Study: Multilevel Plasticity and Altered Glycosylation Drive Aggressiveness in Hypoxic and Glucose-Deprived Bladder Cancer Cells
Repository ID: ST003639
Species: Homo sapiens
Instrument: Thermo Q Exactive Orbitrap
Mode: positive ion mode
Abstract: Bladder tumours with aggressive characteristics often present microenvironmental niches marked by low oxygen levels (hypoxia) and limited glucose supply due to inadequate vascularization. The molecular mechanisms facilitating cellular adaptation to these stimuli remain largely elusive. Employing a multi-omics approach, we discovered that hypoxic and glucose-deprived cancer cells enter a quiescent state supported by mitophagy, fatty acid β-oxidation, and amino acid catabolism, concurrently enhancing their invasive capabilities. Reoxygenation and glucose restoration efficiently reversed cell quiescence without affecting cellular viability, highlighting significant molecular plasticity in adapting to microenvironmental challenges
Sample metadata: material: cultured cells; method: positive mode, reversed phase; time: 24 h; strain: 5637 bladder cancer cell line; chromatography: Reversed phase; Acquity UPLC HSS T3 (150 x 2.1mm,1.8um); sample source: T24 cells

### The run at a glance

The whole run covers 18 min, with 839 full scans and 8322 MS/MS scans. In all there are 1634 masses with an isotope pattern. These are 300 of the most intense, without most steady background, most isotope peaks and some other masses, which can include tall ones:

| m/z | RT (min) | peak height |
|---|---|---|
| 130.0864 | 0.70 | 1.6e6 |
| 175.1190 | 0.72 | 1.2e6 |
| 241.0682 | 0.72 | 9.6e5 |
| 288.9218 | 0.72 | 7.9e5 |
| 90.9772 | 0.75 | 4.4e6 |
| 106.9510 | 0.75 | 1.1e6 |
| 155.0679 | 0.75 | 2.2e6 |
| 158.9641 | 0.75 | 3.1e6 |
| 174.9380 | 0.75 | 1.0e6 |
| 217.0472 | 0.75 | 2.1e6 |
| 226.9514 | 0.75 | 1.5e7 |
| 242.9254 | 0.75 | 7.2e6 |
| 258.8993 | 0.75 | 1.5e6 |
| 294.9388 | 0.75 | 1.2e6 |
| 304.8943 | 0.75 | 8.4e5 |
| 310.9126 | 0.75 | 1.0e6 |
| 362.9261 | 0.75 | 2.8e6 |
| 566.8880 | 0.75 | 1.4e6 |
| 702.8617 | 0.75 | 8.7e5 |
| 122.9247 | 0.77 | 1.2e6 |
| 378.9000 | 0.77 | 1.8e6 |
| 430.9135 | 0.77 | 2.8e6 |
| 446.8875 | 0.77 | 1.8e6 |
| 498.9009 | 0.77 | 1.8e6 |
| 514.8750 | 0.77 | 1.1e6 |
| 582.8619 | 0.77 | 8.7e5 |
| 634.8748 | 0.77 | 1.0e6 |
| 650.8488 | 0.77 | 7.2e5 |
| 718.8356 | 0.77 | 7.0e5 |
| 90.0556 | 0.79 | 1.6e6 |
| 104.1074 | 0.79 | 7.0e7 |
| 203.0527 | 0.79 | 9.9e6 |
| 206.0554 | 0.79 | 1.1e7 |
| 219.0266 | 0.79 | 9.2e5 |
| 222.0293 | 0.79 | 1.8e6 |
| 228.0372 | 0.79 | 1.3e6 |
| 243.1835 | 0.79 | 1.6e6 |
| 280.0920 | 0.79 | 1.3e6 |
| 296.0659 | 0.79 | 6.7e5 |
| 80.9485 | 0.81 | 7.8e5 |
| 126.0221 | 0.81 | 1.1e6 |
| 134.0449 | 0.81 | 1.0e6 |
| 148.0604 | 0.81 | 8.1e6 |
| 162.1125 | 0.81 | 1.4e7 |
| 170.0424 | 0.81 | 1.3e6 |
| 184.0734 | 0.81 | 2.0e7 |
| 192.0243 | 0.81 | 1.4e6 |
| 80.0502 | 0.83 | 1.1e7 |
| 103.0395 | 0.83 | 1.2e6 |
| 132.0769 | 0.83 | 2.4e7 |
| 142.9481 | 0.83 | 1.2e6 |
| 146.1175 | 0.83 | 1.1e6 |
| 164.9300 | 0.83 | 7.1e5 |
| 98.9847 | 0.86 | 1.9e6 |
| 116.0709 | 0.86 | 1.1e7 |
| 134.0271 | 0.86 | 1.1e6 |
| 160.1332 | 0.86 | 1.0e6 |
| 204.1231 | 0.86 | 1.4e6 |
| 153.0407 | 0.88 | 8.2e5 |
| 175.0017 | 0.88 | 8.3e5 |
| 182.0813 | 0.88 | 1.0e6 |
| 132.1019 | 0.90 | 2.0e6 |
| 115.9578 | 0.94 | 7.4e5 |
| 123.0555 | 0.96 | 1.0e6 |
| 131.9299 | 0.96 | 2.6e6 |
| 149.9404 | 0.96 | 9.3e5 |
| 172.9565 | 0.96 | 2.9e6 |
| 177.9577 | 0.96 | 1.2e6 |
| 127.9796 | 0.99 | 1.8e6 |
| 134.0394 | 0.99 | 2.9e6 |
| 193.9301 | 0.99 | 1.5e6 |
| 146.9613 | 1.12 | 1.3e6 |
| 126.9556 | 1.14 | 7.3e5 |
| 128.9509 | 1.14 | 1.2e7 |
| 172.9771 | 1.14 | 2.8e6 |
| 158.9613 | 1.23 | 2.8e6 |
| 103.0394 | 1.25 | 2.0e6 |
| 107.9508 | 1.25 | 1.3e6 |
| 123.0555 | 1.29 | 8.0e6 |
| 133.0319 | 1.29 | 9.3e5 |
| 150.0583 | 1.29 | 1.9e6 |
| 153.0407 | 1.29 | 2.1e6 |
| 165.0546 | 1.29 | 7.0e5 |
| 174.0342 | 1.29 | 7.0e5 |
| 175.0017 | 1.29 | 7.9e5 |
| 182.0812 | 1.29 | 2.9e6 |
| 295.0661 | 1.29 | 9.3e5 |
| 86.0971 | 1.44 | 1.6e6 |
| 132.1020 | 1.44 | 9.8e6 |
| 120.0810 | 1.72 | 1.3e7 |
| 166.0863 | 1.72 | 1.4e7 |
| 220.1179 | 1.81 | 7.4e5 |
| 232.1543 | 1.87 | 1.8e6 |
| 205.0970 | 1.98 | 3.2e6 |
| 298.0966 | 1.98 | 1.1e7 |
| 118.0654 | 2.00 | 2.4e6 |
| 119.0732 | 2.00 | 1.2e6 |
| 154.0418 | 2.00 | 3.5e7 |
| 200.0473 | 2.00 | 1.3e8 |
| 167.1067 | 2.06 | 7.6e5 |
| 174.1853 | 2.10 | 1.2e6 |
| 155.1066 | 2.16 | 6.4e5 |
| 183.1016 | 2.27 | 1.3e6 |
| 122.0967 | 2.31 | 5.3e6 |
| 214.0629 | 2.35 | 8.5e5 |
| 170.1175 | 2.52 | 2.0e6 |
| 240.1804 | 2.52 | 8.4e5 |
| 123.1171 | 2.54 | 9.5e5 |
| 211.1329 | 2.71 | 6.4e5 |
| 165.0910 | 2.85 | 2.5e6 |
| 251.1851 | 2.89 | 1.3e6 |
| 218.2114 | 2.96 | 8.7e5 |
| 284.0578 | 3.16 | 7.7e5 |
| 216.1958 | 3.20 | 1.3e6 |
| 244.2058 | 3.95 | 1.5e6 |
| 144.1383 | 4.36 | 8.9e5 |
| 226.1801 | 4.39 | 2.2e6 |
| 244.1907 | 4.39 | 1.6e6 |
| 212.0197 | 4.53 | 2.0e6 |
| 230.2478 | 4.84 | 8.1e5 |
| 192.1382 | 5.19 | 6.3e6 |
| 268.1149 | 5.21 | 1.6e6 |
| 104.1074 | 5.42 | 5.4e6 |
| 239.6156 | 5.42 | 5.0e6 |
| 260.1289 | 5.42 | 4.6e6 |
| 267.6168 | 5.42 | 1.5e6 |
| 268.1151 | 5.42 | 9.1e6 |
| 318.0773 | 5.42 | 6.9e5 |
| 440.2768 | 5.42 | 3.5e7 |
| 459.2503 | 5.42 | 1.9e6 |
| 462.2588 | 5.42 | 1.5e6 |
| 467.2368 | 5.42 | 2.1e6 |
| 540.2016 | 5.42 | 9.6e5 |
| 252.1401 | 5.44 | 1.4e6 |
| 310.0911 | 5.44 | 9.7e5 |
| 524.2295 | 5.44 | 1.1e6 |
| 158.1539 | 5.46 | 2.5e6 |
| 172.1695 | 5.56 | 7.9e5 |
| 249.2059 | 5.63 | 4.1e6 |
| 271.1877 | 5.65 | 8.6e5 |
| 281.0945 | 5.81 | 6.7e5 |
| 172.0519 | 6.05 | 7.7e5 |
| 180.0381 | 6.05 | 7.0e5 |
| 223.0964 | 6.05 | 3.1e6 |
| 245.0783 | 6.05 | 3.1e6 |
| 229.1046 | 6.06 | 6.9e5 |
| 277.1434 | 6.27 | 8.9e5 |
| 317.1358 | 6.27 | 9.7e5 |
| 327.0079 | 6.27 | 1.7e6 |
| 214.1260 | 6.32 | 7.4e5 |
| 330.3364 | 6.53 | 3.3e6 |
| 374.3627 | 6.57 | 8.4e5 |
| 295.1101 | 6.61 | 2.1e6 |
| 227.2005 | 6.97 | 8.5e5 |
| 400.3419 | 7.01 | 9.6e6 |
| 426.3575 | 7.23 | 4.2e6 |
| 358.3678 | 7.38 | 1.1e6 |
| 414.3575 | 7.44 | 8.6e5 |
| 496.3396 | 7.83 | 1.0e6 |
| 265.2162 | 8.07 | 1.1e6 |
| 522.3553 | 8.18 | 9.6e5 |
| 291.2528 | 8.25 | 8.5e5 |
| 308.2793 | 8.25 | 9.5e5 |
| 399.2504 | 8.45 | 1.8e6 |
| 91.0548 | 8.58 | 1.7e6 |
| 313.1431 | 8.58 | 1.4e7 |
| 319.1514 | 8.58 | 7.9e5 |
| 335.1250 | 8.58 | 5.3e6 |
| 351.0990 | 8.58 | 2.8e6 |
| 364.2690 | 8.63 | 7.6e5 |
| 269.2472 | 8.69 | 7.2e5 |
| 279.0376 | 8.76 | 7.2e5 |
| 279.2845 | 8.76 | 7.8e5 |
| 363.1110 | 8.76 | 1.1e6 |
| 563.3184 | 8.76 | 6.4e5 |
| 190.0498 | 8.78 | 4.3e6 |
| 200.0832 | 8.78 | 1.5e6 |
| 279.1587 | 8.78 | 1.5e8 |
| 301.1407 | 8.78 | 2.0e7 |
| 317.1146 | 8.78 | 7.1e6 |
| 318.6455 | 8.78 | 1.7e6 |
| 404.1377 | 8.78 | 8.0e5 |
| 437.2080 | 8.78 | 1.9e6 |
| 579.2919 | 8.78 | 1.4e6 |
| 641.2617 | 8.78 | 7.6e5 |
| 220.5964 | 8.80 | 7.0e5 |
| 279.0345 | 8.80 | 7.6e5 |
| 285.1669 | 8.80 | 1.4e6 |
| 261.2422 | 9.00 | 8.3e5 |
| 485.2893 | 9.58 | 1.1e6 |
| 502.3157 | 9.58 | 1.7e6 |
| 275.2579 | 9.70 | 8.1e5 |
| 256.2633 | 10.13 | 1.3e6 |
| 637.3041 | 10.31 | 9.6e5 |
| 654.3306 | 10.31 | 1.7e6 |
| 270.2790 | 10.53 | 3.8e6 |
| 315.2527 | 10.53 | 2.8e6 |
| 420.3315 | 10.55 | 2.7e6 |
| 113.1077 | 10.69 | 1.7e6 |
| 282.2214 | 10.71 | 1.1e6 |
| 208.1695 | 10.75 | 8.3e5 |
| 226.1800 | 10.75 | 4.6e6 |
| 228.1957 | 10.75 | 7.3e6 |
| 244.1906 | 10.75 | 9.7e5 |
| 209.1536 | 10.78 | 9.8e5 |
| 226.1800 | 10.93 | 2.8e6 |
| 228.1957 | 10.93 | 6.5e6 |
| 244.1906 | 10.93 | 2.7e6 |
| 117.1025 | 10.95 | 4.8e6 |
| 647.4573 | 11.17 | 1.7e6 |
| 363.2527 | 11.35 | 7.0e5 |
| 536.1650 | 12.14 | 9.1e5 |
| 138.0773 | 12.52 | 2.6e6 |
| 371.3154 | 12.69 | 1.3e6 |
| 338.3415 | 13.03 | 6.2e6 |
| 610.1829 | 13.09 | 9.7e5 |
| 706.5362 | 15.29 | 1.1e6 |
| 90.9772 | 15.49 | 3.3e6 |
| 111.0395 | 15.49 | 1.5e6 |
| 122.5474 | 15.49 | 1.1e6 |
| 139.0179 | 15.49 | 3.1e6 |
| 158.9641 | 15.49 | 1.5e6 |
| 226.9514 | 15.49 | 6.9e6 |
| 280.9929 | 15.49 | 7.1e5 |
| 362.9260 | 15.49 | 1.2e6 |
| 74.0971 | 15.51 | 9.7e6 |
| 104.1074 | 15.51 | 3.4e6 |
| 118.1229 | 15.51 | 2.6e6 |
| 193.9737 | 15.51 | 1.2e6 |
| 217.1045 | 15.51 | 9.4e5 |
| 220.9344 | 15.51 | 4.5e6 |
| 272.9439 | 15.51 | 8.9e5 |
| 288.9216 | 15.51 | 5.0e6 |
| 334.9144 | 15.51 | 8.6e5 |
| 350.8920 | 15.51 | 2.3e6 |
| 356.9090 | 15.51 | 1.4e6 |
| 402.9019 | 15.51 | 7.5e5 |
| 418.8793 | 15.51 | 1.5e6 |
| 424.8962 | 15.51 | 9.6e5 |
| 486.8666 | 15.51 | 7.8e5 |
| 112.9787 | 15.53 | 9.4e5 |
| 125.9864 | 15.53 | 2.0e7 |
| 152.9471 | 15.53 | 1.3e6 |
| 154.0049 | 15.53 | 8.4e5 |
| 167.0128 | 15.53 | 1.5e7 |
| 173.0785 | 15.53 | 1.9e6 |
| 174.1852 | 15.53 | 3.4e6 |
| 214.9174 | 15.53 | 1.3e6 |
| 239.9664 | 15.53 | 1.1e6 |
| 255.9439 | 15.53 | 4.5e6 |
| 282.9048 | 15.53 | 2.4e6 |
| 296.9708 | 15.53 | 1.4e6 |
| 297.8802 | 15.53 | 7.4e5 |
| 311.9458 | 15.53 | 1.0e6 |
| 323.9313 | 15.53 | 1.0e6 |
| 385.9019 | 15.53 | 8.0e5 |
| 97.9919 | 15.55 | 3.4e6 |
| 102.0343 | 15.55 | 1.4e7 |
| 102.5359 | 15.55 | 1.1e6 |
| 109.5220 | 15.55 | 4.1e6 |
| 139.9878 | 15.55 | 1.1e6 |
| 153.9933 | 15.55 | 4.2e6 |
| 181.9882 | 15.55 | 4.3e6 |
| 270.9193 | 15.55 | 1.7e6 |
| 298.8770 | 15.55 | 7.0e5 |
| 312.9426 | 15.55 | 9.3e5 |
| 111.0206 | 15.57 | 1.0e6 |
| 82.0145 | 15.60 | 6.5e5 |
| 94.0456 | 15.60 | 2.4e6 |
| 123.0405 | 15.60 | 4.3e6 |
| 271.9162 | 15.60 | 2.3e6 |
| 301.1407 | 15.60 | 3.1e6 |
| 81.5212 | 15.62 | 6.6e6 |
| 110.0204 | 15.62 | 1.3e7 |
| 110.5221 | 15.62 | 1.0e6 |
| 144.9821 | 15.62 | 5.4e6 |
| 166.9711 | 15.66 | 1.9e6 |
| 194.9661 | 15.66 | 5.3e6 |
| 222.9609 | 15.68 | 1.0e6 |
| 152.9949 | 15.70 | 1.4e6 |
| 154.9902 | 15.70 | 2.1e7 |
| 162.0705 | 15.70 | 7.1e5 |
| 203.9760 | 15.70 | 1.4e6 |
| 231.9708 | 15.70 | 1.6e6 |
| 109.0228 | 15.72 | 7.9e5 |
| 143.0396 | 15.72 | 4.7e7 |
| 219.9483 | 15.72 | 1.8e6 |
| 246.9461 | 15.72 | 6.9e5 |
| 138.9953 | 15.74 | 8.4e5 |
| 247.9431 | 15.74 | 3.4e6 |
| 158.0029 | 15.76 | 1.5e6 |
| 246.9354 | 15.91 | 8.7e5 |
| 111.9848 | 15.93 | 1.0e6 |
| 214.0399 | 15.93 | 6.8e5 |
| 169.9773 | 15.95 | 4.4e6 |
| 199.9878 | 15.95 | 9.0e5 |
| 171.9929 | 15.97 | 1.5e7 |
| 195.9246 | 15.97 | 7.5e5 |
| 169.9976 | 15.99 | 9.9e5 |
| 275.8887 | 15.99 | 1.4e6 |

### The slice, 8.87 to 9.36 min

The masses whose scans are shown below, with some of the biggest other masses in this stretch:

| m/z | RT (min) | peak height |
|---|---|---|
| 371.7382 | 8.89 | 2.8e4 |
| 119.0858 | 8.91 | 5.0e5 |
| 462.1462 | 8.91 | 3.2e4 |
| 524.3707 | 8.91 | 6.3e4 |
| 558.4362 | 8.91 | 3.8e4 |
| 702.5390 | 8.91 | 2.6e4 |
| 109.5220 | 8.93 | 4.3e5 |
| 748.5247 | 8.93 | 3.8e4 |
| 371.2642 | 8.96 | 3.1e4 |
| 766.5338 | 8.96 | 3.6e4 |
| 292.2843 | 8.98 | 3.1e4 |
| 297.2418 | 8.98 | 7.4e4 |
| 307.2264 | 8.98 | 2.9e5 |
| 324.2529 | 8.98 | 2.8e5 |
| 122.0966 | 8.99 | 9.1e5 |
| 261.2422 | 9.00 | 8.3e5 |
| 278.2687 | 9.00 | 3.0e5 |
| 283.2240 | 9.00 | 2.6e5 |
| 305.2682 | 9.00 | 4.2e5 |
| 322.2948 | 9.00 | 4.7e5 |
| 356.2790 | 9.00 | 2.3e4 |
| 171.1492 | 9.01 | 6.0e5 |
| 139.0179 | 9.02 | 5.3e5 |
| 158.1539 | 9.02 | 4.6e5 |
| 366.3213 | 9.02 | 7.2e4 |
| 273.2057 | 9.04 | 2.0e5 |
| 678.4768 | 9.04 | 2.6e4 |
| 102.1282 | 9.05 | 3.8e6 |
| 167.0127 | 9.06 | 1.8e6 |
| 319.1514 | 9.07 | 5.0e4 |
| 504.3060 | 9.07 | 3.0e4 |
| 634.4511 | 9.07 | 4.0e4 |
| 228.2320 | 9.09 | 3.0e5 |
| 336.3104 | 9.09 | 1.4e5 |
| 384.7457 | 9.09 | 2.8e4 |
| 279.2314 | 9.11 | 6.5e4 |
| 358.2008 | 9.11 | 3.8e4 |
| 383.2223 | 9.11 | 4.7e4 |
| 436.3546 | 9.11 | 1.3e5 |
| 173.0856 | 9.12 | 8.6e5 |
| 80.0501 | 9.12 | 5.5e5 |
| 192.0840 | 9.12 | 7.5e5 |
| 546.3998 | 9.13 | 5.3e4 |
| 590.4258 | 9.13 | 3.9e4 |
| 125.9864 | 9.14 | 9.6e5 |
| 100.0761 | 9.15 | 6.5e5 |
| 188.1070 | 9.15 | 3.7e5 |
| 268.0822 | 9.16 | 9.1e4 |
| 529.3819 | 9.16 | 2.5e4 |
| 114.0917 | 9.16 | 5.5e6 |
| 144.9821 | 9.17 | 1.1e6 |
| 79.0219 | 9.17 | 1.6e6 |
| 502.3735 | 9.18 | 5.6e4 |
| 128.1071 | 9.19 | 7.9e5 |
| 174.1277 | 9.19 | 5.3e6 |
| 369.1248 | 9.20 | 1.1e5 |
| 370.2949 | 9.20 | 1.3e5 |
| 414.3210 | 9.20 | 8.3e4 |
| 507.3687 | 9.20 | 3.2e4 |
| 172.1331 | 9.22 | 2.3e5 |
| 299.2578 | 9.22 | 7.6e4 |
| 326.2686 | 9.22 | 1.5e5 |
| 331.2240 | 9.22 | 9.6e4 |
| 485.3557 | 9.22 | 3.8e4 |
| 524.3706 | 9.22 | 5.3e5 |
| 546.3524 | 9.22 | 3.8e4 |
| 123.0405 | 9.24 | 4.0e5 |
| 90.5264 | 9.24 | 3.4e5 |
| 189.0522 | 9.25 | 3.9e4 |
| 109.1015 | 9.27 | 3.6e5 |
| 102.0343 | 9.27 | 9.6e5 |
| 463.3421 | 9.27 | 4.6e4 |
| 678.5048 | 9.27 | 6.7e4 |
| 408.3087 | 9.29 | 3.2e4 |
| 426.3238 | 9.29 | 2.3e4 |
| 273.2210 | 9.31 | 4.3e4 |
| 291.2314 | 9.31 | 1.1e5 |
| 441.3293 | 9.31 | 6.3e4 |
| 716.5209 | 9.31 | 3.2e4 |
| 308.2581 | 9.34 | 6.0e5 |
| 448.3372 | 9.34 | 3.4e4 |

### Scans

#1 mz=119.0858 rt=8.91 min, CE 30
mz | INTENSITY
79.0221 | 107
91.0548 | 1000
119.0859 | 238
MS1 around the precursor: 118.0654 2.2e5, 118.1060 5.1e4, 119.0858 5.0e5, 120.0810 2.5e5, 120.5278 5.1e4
Ion formula probably C9H11+.
Assigned peaks: 119.0859 = C9H11+ precursor | 91.0548 = C7H7+ (loss of C2H4)

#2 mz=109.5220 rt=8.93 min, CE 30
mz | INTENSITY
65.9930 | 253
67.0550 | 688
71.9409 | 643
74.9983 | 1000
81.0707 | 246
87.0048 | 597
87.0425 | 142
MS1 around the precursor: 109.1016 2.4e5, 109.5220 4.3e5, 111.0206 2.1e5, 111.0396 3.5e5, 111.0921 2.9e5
Unassigned. The spectrum may be mixed.

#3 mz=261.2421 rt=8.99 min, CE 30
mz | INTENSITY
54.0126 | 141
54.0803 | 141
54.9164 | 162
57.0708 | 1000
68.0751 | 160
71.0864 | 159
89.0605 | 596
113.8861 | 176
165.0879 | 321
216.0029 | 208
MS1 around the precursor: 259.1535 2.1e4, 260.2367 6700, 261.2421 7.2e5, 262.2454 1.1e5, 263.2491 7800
Ion formula probably C15H33O3+.
Assigned peaks: 71.0864 = C5H11+ | 57.0708 = C4H9+

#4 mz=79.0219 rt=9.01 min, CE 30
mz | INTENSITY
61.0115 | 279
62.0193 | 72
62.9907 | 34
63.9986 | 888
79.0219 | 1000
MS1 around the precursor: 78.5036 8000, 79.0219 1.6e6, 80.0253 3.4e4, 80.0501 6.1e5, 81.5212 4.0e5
Ion formula probably C2H7OS+.
Structure candidates for C2H6OS [M+H]+, most likely first: Dimethyl sulfoxide, C[S+](C)[O-] 0.41 | 2-Mercaptoethanol, OCCS 0.04 | other 0.55
Assigned peaks: 79.0219 = C2H7OS+ precursor | 61.0115 = C2H5S+ (loss of H2O)

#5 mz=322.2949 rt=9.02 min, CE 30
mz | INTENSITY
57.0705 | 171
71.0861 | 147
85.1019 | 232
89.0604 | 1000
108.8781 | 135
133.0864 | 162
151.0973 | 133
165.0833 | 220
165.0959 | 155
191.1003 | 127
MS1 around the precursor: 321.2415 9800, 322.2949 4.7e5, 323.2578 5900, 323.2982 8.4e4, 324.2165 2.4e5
Tentatively 2-[2-(2-undecoxyethoxy)ethoxy]ethanol, CCCCCCCCCCCOCCOCCOCCO or a related isomer (C17H36O4, [M+NH4]+). Likely class: Organooxygen compounds.
Assigned peaks: 151.0973 = C6H15O4+ | 85.1019 = C6H13+ | 71.0861 = C5H11+ | 57.0705 = C4H9+

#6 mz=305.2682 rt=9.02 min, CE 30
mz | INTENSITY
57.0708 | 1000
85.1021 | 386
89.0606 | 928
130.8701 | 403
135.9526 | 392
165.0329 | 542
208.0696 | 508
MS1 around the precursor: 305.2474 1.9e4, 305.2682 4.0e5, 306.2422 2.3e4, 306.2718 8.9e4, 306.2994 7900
C17H37O4+; most likely C17H36O4 as [M+H]+. No structure assigned.
Structure candidates for C17H36O4 [M+H]+, most likely first: 2-[2-(2-undecoxyethoxy)ethoxy]ethanol, CCCCCCCCCCCOCCOCCOCCO 0.43 | other 0.57
Assigned peaks: 85.1021 = C6H13+ | 57.0708 = C4H9+

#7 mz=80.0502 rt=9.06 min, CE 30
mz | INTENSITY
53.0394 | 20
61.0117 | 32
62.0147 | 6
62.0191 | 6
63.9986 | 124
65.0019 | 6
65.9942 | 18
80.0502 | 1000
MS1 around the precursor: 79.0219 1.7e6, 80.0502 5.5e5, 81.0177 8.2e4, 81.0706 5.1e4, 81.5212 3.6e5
Losses from the precursor: HCN to 53.0394. By mass alone: 53.0394 C4H5+.

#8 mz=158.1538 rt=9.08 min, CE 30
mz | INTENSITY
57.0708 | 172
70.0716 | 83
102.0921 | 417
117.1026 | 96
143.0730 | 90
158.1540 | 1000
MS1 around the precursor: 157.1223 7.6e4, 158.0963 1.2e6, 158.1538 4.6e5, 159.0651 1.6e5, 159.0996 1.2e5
C9H20NO+; most likely C9H19NO as [M+H]+. No structure assigned. The spectrum may be mixed.
Structure candidates for C9H19NO [M+H]+, most likely first: N,N-dibutylformamide, CCCCN(C=O)CCCC 0.38 | N-tert-butyl-2,2-dimethylpropanamide, CC(C)(C)NC(=O)C(C)(C)C 0.06 | other 0.56
Assigned peaks: 158.1540 = C9H20NO+ precursor | 102.0921 = C5H12NO+ (loss of C4H8) | 57.0708 = C4H9+

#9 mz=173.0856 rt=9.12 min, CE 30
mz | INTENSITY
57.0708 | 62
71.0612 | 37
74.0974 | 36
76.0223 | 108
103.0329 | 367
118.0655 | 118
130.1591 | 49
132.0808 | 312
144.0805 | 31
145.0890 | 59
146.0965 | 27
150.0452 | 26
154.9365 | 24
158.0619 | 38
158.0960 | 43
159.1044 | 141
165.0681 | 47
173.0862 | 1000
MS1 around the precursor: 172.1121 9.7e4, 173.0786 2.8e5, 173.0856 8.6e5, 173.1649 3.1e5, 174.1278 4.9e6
[M+H]+ of C6H12N4S; best candidate, uncertain: 3-N,3-N,5-N,5-N-tetramethyl-1,2,4-thiadiazole-3,5-diamine, CN(C)c1nsc(N(C)C)n1.

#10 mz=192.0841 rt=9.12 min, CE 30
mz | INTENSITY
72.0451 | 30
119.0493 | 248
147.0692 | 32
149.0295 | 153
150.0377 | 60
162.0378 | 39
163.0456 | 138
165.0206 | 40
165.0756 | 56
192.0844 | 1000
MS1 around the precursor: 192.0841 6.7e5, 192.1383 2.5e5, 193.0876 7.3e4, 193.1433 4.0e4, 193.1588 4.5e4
Ion formula probably C11H14NS+. This spectrum alone may not be enough to confirm it.

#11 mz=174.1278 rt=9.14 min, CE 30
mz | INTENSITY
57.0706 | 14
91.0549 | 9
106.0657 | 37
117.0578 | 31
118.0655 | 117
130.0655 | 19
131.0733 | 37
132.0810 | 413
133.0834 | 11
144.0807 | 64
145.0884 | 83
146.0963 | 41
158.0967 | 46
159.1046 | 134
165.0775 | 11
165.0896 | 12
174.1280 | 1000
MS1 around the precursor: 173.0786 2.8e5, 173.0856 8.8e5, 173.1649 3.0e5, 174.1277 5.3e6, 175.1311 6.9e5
[M+H]+ of C12H15N, probably 2,2,4-Trimethyl-1,2-dihydroquinoline, CC1=CC(C)(C)Nc2ccccc21. Likely class: Quinolines and derivatives.
Structure candidates for C12H15N [M+H]+, most likely first: 2,2,4-Trimethyl-1,2-dihydroquinoline, CC1=CC(C)(C)Nc2ccccc21 0.88 | other 0.12
Assigned peaks: 174.1280 = C12H16N+ precursor | 159.1046 = C11H13N+• | 158.0967 = C11H12N+ (loss of CH4) | 146.0963 = C10H12N+ (loss of C2H4) | 145.0884 = C10H11N+• | 144.0807 = C10H10N+ (loss of C2H6) | 132.0810 = C9H10N+ (loss of C3H6) | 130.0655 = C9H8N+ (loss of C3H8) | 118.0655 = C8H8N+ (loss of C4H8) | 106.0657 = C7H8N+ (loss of C5H8)

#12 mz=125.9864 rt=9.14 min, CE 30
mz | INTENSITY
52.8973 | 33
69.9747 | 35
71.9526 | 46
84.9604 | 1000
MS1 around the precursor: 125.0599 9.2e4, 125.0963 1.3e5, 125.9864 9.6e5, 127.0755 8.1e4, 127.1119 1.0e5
Reads as inorganic or metal-containing ion.

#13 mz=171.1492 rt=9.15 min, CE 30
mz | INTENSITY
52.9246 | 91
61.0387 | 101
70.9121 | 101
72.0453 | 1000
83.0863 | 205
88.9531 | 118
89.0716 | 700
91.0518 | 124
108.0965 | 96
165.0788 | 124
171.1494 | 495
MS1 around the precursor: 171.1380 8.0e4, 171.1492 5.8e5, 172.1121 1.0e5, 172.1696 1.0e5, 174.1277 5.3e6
[M+H]+ of C9H18N2O; best candidate, uncertain: 3-Cyclohexyl-1,1-dimethylurea, CN(C)C(=O)NC1CCCCC1. This scan alone may not settle the call.
Structure candidates for C9H18N2O [M+H]+, most likely first: 3-Cyclohexyl-1,1-dimethylurea, CN(C)C(=O)NC1CCCCC1 0.52 | other 0.48
Assigned peaks: 171.1494 = C9H19N2O+ precursor | 89.0716 = C3H9N2O+ (loss of C6H10) | 83.0863 = C6H11+ (loss of C3H8N2O) | 72.0453 = C3H6NO+ (loss of C6H13N)

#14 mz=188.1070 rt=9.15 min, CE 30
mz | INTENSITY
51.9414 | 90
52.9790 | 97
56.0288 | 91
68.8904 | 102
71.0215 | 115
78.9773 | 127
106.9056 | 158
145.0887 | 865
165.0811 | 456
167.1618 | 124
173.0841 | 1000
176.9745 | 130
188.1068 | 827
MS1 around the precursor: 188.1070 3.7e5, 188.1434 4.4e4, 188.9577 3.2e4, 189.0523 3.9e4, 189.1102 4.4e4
The ion is C12H14NO+. This scan alone may not settle the call.
Assigned peaks: 188.1068 = C12H14NO+ precursor | 173.0841 = C11H11NO+• | 145.0887 = C10H11N+•

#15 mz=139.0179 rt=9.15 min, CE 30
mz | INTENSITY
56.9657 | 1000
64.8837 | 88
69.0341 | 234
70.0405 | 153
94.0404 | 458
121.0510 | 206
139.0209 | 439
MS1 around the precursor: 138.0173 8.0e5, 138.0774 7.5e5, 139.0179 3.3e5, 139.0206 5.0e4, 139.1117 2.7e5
No confident match or formula. The spectrum may be mixed.

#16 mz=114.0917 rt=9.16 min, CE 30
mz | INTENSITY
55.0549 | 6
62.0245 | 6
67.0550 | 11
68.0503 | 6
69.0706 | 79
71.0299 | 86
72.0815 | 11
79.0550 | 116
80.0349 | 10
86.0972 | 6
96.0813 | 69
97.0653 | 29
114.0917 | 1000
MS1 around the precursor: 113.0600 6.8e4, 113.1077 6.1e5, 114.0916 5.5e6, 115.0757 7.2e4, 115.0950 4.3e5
[M+H]+ of C6H11NO; best candidate, uncertain: Caprolactam, OC1=NCCCCC1.
Structure candidates, most likely first: Caprolactam, OC1=NCCCCC1 as [M+H]+ 0.67 | Aminocaproic acid, NCCCCCC(=O)O as [M+H-H2O]+ 0.04 | other 0.29
Assigned peaks: 114.0917 = C6H12NO+ precursor | 97.0653 = C6H9O+ (loss of NH3) | 96.0813 = C6H10N+ (loss of H2O) | 86.0972 = C5H12N+ (loss of CO) | 79.0550 = C6H7+ (loss of H2O + NH3) | 72.0815 = C4H10N+ (loss of C2H2O) | 69.0706 = C5H9+ (loss of CH3NO) | 68.0503 = C4H6N+ (loss of C2H6O) | 67.0550 = C5H7+ (loss of CH5NO) | 55.0549 = C4H7+ (loss of C2H5NO)

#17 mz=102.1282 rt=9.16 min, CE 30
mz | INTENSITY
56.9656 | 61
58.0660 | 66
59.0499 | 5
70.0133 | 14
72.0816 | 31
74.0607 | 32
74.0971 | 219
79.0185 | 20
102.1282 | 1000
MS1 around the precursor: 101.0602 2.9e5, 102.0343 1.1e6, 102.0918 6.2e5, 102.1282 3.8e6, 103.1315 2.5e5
[M+H]+ of C6H15N, probably Triethylamine, CCN(CC)CC. Likely class: Organonitrogen compounds.
Structure candidates for C6H15N [M+H]+, most likely first: Triethylamine, CCN(CC)CC 0.74 | other 0.26
Assigned peaks: 102.1282 = C6H16N+ precursor | 74.0971 = C4H12N+ (loss of C2H4) | 72.0816 = C4H10N+ (loss of C2H6) | 58.0660 = C3H8N+ (loss of C3H8)

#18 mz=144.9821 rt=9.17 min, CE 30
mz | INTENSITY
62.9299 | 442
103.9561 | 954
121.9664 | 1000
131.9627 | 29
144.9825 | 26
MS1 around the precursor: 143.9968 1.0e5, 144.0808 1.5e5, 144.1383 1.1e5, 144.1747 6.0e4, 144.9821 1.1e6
Reads as inorganic or metal-containing ion.

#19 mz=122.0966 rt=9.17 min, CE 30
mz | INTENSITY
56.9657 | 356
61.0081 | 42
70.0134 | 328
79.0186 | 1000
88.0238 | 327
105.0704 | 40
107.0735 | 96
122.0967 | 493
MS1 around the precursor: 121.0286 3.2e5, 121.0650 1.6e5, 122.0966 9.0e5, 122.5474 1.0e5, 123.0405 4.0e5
The ion is C8H12N+. This scan alone may not settle the call. Much of the strong signal is not assigned to this ion.

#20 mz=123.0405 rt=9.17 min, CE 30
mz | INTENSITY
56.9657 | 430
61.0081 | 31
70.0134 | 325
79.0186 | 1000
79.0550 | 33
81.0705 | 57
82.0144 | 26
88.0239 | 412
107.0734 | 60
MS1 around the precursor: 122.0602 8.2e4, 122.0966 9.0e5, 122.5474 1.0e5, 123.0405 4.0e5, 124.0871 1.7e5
Probably not a sample metabolite as such: magnesium adduct ion, MgC4H7N2O+. The spectrum may be mixed.

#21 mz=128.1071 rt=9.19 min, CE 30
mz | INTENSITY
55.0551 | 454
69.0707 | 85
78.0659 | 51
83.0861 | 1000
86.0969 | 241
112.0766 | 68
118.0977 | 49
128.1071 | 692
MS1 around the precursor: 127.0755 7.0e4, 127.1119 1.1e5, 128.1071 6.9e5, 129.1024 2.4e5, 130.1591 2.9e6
[M+H]+ of C7H13NO; best candidate, uncertain: N-Cyclohexylformamide, O=CNC1CCCCC1.
Structure candidates for C7H13NO [M+H]+, most likely first: N-Cyclohexylformamide, O=CNC1CCCCC1 0.54 | Cyclohexanecarboxamide, NC(=O)C1CCCCC1 0.04 | other 0.42
Assigned peaks: 128.1071 = C7H14NO+ precursor | 112.0766 = C6H10NO+ (loss of CH4) | 86.0969 = C5H12N+ (loss of C2H2O) | 83.0861 = C6H11+ (loss of CH3NO) | 69.0707 = C5H9+ (loss of C2H5NO) | 55.0551 = C4H7+ (loss of C3H7NO)

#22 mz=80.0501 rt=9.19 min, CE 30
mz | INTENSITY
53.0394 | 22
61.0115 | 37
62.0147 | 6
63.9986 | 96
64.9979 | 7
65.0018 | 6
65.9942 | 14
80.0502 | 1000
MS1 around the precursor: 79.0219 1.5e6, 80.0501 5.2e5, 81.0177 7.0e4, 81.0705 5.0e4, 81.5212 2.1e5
Losses from the precursor: HCN to 53.0394. By mass alone: 53.0394 C4H5+.

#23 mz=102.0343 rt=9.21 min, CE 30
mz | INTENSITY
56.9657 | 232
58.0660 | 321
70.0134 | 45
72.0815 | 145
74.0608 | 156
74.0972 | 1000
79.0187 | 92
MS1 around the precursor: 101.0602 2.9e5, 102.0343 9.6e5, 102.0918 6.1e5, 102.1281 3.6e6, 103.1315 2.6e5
Unknown. The spectrum may be mixed.

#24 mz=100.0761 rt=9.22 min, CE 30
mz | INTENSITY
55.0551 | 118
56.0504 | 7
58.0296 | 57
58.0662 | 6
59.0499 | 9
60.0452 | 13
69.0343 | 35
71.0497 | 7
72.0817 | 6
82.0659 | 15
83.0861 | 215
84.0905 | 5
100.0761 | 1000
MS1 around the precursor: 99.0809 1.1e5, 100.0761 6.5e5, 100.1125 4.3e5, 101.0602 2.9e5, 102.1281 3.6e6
Ion formula probably C5H10NO+.

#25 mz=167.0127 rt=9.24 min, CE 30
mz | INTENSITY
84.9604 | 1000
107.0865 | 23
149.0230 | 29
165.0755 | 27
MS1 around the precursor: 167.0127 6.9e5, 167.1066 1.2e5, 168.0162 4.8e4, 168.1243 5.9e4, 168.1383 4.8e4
Reads as inorganic or metal-containing ion. This scan alone may not settle the call.

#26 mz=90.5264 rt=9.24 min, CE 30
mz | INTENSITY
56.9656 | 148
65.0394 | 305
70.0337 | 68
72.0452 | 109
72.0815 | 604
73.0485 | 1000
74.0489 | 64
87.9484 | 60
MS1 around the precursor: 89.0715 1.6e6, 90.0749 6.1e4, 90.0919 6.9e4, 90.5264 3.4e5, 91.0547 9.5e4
Unknown.

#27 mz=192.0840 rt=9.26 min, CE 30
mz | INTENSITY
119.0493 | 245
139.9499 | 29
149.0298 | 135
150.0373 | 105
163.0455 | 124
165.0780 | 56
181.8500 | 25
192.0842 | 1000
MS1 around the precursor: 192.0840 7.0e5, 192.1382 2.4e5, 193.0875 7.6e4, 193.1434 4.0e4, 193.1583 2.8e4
The ion is C11H14NS+. This scan alone may not settle the call.
Assigned peaks: 192.0842 = C11H14NS+ precursor | 163.0455 = C9H9NS+• | 150.0373 = C8H8NS+ (loss of C3H6) | 149.0298 = C8H7NS+•

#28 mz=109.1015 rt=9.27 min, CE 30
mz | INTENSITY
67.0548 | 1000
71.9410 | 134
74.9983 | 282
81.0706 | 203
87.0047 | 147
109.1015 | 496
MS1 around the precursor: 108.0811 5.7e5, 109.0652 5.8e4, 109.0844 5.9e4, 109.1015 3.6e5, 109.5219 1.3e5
Ion formula probably C8H13+.
Assigned peaks: 109.1015 = C8H13+ precursor | 81.0706 = C6H9+ (loss of C2H4) | 67.0548 = C5H7+ (loss of C3H6)

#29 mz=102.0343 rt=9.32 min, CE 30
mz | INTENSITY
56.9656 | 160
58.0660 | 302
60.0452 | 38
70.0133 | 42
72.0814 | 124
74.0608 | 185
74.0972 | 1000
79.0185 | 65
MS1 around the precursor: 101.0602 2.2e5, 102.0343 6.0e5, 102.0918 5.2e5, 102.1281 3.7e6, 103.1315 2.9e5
Not annotated. The spectrum may be mixed.

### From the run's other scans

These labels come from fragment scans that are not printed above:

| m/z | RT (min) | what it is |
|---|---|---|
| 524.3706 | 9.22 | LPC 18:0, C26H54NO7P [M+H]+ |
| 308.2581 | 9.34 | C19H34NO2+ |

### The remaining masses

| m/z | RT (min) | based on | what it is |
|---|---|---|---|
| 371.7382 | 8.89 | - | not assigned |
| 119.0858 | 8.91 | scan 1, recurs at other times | tentatively C9H11+ (perhaps background, or a peak's tail) |
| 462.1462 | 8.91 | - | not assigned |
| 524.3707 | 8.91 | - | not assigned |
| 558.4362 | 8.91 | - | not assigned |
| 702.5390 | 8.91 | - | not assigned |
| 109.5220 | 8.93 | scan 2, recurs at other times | not assigned (perhaps background, or a peak's tail) |
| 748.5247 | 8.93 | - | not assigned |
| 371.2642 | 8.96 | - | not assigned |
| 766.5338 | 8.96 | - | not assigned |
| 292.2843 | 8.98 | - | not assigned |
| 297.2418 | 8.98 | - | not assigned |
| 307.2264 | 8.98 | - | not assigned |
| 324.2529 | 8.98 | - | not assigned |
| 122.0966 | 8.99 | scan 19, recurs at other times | probably C8H12N+ (the spectrum may be mixed) (perhaps background, or a peak's tail) |
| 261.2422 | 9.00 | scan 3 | tentatively C15H33O3+, which with 283.2240 and 278.2687 fits [M+H]+ of C15H32O3 |
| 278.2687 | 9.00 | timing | probably [M+NH4]+ of the molecule that gives 261.2422 (tentatively C15H32O3) |
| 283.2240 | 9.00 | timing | probably [M+Na]+ of the molecule that gives 261.2422 (tentatively C15H32O3) |
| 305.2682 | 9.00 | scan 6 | probably C17H36O4 [M+H]+ |
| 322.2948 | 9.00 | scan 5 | tentatively 2-[2-(2-undecoxyethoxy)ethoxy]ethanol or an isomer, C17H36O4 [M+NH4]+, usually a lab contaminant |
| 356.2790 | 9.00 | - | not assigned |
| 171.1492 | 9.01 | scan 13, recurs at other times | tentatively 3-Cyclohexyl-1,1-dimethylurea, C9H18N2O [M+H]+ (perhaps background, or a peak's tail) |
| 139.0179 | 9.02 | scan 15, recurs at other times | not assigned (perhaps background, or a peak's tail) |
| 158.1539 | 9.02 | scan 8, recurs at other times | probably C9H19NO [M+H]+ (the spectrum may be mixed) (perhaps background, or a peak's tail) |
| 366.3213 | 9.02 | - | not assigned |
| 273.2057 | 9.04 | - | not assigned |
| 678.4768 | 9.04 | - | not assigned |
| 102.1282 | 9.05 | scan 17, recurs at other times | likely Triethylamine, C6H15N [M+H]+, usually a lab contaminant (perhaps background, or a peak's tail) |
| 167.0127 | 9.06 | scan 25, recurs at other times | probably an inorganic or metal-containing ion (perhaps background, or a peak's tail) |
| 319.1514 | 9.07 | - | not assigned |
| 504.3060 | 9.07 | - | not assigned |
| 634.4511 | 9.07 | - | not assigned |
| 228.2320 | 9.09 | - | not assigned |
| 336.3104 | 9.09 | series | likely a PEG-type polymer or detergent, in a series 44.026 Da apart in neutral mass |
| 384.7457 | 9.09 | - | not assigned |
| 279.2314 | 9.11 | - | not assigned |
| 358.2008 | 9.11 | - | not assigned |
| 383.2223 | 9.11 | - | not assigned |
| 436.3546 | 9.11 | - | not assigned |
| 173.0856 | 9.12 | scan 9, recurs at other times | tentatively 3-N,3-N,5-N,5-N-tetramethyl-1,2,4-thiadiazole-3,5-diamine, C6H12N4S [M+H]+ (perhaps background, or a peak's tail) |
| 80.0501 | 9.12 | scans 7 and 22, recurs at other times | not assigned (perhaps background, or a peak's tail) |
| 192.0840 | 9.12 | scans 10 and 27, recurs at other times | tentatively C11H14NS+ (perhaps background, or a peak's tail) |
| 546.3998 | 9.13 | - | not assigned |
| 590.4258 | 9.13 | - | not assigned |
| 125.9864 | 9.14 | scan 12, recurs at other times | probably an inorganic or metal-containing ion (perhaps background, or a peak's tail) |
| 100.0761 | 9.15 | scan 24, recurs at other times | tentatively C5H10NO+ (perhaps background, or a peak's tail) |
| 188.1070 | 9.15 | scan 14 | probably C12H14NO+ |
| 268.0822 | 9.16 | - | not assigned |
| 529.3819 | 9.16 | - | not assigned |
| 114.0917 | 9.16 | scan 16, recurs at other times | tentatively Caprolactam, C6H11NO [M+H]+, usually a lab contaminant (perhaps background, or a peak's tail) |
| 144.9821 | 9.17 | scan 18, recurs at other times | probably an inorganic or metal-containing ion (perhaps background, or a peak's tail) |
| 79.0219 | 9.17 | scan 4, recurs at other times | tentatively C2H7OS+ (perhaps background, or a peak's tail) |
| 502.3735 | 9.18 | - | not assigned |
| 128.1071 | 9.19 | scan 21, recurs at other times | tentatively N-Cyclohexylformamide, C7H13NO [M+H]+ (perhaps background, or a peak's tail) |
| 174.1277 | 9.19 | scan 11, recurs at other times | likely 2,2,4-Trimethyl-1,2-dihydroquinoline, C12H15N [M+H]+, usually a lab contaminant (perhaps background, or a peak's tail) |
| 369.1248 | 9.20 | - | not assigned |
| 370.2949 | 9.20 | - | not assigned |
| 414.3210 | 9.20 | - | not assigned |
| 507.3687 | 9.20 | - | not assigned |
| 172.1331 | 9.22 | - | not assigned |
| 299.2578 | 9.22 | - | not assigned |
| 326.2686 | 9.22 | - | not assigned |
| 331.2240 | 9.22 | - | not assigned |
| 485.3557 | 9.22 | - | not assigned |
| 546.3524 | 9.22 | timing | probably [M+Na]+ of the molecule that gives 524.3706 (LPC 18:0) |
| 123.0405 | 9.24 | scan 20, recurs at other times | probably a magnesium adduct ion (perhaps background, or a peak's tail) |
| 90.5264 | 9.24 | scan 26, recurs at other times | not assigned (perhaps background, or a peak's tail) |
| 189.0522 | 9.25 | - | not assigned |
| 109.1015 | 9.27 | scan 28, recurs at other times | tentatively C8H13+ (perhaps background, or a peak's tail) |
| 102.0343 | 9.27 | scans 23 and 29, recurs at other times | not assigned (perhaps background, or a peak's tail) |
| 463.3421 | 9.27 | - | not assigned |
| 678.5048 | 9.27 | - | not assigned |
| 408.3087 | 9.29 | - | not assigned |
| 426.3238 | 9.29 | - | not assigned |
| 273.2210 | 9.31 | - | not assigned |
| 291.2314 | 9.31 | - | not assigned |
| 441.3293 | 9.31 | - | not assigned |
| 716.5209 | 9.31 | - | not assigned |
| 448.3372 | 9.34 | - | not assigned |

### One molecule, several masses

- At 9.00 min, 3 masses probably come from one molecule, C15H32O3: 261.2422 [M+H]+, 283.2240 [M+Na]+ and 278.2687 [M+NH4]+.
- At 9.22 min, 2 masses probably come from one molecule, LPC 18:0 (C26H54NO7P): 524.3706 [M+H]+ and 546.3524 [M+Na]+.